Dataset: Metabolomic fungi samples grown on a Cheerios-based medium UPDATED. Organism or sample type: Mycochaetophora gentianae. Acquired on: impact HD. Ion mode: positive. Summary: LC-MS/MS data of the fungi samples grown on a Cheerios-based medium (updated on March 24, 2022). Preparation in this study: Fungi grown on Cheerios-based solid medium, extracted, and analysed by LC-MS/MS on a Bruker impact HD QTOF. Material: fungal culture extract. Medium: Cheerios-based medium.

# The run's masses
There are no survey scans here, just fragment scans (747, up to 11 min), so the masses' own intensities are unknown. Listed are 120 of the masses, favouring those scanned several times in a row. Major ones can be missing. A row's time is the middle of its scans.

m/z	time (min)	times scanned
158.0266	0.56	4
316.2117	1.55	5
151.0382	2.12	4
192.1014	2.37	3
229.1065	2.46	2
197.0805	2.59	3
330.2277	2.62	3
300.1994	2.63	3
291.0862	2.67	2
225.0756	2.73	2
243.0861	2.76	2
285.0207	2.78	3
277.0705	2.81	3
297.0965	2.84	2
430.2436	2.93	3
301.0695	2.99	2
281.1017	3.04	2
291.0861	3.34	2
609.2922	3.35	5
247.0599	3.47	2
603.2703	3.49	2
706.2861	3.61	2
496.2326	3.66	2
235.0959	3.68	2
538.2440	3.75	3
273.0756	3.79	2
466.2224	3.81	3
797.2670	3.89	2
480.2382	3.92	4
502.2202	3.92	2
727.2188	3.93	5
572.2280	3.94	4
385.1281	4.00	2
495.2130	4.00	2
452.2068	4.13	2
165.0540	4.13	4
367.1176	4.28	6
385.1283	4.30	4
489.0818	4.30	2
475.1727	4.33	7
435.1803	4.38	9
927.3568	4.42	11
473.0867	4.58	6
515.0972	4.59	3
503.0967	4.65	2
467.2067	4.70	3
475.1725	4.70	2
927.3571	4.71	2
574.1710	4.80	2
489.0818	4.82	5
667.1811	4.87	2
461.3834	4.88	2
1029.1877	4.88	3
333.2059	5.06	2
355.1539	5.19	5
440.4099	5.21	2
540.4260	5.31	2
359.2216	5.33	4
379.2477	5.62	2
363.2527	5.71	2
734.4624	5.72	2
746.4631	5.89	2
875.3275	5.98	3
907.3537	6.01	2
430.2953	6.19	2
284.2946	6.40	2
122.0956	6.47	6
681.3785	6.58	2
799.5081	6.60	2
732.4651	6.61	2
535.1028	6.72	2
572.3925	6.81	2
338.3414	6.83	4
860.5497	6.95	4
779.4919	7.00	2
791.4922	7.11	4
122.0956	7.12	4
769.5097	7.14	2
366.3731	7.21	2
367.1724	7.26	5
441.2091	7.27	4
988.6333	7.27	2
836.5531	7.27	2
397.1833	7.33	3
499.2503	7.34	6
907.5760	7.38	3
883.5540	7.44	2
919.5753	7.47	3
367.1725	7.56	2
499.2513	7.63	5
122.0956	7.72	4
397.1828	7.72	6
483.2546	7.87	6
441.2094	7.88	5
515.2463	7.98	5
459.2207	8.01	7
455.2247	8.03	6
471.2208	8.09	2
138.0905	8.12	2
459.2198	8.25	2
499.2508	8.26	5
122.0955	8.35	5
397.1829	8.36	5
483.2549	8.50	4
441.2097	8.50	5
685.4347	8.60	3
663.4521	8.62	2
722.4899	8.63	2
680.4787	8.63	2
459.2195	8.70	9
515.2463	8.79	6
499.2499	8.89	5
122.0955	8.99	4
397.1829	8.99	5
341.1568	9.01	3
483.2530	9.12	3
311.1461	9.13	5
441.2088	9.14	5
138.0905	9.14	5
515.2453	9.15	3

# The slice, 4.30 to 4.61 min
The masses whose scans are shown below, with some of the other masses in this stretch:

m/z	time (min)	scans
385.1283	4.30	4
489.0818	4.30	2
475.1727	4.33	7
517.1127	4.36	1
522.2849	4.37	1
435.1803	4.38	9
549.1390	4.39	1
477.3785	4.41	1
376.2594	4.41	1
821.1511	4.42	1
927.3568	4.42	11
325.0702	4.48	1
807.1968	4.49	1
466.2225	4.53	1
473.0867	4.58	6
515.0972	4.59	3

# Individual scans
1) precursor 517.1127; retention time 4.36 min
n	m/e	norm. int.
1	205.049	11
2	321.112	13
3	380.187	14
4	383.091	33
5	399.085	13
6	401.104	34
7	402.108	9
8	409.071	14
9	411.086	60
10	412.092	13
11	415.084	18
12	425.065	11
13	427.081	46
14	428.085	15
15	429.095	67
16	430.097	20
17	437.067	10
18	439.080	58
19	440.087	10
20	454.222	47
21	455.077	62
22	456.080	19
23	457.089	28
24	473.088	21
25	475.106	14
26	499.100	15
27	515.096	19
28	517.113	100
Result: Precursor loses H2O to 499.100, C2H4O2 to 457.089. Ion C28H21O10+, likely [M+H]+ of C28H20O10; structure open.
Ranked candidates for C28H20O10 [M+H]+:
  CC(=O)OC1C2C(=O)c3c(C)cc(O)c4c3C1(COC4=O)c1c(O)c3c4c(c(O)cc(C)c4c12)C(=O)OC3: 0.21
  not listed: 0.79

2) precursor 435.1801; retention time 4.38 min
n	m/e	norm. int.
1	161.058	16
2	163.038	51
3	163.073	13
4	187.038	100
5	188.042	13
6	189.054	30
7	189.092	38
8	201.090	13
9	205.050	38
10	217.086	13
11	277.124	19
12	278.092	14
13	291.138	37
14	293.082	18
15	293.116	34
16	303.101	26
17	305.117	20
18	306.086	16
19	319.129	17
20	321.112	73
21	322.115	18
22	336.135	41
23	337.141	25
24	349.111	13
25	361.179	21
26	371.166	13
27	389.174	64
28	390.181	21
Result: Ion C26H27O6+, likely [M+H]+ of C26H26O6; structure open.

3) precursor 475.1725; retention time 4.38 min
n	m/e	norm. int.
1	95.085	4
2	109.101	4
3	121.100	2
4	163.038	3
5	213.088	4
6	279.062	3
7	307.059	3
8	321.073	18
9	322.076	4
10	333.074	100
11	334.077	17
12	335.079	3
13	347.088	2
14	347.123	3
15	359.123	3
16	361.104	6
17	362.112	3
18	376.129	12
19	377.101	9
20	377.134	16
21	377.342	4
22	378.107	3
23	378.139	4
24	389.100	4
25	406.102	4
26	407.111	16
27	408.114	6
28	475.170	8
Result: Ion C26H28NaO7+, likely [M+Na]+ of C26H28O7; structure open.

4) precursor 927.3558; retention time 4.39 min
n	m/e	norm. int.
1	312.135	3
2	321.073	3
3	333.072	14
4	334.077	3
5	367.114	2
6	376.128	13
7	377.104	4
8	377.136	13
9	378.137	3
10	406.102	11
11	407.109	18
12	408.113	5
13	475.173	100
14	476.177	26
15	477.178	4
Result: Ion formula C52H56NaO14+; adduct and structure open.

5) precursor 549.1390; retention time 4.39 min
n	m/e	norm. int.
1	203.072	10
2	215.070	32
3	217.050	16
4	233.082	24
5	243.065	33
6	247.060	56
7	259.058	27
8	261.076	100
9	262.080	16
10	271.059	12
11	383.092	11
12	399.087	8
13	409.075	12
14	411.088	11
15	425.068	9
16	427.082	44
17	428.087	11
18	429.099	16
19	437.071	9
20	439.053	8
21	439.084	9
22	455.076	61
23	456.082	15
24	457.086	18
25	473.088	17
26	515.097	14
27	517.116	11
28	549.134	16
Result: Assigned ions: 455.076 C26H15O8+, 261.076 C14H13O5+. Ion formula probably C29H25O11+.
Ranked candidates for C29H24O11 [M+H]+:
  Talaromycesone A, COC12c3c(C)cc(O)c4c(=O)oc(O)c(c34)CC1C13COC(=O)c4c(O)cc(C)c(c41)C(=O)C2C3OC(C)=O: 0.14
  COC12c3c(C)cc(O)c4c3C(=C(O)C1C13COC(=O)c5c(O)cc(C)c(c51)C(=O)C2C3OC(C)=O)COC4=O: 0.04
  not listed: 0.82

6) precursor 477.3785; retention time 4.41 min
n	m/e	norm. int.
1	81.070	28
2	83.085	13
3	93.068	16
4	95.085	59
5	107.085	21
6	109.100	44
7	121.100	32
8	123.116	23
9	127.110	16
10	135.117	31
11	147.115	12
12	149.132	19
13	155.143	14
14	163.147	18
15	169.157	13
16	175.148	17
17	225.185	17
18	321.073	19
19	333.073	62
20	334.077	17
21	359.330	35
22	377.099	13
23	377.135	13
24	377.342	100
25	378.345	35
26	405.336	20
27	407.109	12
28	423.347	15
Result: Precursor loses 3 H2O to 423.347. Ion C26H53O7+, likely [M+H]+ of C26H52O7; structure open. A better scan would help confirm this.

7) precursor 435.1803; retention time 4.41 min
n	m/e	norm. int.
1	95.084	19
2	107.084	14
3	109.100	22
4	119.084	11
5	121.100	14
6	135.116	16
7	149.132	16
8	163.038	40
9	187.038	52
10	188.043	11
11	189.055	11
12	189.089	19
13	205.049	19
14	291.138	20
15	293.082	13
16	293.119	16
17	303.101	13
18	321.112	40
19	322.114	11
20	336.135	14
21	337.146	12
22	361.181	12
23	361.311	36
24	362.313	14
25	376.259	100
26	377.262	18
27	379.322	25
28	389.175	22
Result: Precursor loses CH2O2 to 389.175. Ion C26H27O6+, likely [M+H]+ of C26H26O6; structure open.

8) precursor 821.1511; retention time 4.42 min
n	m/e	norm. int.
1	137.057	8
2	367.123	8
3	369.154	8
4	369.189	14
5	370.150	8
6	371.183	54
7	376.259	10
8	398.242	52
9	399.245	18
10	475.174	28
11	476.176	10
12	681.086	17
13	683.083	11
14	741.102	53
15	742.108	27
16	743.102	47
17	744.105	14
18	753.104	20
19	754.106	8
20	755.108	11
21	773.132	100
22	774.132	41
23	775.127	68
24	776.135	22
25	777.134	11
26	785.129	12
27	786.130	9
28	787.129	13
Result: Precursor loses 2 H2O to 785.129, C6H6 to 743.102.

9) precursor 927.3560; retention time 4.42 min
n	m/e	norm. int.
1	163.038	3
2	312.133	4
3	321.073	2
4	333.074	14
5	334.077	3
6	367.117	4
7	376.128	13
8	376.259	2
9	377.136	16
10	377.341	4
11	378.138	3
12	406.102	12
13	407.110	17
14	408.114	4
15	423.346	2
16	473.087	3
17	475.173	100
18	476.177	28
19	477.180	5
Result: Ion formula C52H56NaO14+; adduct and structure open.

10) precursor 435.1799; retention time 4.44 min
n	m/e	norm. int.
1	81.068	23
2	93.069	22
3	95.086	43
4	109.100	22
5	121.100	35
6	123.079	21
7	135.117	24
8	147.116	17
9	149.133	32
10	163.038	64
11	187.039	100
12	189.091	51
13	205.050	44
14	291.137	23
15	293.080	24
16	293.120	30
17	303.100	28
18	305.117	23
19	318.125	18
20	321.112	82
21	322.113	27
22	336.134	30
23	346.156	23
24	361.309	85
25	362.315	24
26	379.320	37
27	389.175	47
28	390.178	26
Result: Ion C26H27O6+, likely [M+H]+ of C26H26O6; structure open.

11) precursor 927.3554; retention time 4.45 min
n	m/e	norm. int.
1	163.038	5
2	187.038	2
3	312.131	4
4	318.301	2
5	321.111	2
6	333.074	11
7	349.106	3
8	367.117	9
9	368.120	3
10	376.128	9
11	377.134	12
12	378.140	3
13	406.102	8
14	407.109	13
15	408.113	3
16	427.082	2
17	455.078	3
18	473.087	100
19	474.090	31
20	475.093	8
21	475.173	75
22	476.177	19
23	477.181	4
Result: Peaks explained: 407.109 C21H20NaO7+, 377.134 C21H22NaO5+, 367.117 C21H19O6+, 163.038 C9H7O3+. Ion formula C52H56NaO14+; adduct and structure open.

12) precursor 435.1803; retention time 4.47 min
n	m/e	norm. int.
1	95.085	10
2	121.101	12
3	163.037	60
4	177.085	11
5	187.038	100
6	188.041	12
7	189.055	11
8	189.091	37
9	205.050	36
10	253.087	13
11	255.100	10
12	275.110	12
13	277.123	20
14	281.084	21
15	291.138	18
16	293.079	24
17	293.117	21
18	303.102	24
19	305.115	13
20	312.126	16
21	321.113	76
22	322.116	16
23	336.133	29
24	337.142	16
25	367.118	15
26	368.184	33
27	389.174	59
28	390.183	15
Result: Ion C26H27O6+, likely [M+H]+ of C26H26O6; structure open.

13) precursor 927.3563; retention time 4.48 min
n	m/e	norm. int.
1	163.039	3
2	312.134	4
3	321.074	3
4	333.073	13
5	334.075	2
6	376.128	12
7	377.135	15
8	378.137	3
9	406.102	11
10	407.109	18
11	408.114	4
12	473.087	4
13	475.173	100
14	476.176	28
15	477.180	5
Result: Ion formula C52H56NaO14+; adduct and structure open.

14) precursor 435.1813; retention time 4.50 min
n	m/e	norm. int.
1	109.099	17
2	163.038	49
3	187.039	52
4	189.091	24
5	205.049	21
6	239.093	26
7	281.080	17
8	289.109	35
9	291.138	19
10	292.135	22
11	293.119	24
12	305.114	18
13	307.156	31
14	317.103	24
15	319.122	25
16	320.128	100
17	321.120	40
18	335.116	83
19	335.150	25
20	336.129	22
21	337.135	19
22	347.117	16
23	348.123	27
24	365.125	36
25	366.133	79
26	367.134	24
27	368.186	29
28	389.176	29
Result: Precursor loses CH2O2 to 389.176. Ion formula C26H27O6+; adduct and structure open. A better scan would help confirm this.

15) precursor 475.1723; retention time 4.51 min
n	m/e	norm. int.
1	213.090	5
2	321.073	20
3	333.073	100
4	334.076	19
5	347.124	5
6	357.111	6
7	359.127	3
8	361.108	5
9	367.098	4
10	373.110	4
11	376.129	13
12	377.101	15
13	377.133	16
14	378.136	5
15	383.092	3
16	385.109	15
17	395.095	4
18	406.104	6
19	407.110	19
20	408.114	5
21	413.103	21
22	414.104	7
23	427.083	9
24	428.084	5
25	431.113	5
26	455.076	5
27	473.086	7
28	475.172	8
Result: Peaks explained: 377.101 C22H17O6+, 357.111 C23H17O4+, 321.073 C17H14NaO5+. Ion C26H28NaO7+, likely [M+Na]+ of C26H28O7; structure open.

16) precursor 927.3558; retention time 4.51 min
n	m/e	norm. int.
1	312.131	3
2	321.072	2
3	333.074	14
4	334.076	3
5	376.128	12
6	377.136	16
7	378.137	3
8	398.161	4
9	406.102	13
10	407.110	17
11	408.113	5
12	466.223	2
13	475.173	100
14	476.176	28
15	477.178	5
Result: Ion formula C52H56NaO14+; adduct and structure open.

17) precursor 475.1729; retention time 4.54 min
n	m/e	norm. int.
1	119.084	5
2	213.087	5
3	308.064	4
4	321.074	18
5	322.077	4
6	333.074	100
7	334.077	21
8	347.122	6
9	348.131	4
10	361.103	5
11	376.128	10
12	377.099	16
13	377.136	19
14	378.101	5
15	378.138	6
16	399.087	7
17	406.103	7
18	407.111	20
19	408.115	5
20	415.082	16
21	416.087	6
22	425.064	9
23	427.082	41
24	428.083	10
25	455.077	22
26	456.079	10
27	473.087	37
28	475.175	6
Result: Ion formula probably C26H28NaO7+.

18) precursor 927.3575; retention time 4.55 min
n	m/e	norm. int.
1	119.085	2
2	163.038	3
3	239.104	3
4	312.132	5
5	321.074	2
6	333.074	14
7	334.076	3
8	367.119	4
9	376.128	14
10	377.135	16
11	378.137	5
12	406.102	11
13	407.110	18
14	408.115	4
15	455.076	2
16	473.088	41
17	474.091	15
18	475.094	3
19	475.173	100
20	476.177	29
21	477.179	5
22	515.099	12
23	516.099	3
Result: Ion formula C52H56NaO14+; adduct and structure open.

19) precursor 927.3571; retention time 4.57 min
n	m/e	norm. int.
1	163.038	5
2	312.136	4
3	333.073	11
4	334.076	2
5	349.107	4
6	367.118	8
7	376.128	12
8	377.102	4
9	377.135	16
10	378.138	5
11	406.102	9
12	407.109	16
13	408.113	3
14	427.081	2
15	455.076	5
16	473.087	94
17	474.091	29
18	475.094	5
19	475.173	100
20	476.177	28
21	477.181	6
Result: Fragment formulas: 407.109 C21H20NaO7+, 377.135 C21H22NaO5+. Ion formula C52H56NaO14+; adduct and structure open.

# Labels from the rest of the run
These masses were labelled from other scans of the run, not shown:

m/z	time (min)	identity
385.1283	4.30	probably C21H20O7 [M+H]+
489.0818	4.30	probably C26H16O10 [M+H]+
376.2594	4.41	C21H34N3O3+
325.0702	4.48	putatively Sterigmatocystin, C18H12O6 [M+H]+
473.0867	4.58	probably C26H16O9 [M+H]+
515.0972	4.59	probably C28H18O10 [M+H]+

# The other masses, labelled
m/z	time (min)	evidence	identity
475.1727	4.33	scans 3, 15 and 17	probably C26H28O7 [M+Na]+
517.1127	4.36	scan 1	probably C28H20O10 [M+H]+
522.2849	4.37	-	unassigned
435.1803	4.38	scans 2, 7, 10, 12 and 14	probably C26H26O6 [M+H]+
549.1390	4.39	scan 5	tentatively C29H25O11+
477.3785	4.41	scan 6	probably C26H52O7 [M+H]+
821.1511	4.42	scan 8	unassigned
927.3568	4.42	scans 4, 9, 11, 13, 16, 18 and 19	C52H56NaO14+
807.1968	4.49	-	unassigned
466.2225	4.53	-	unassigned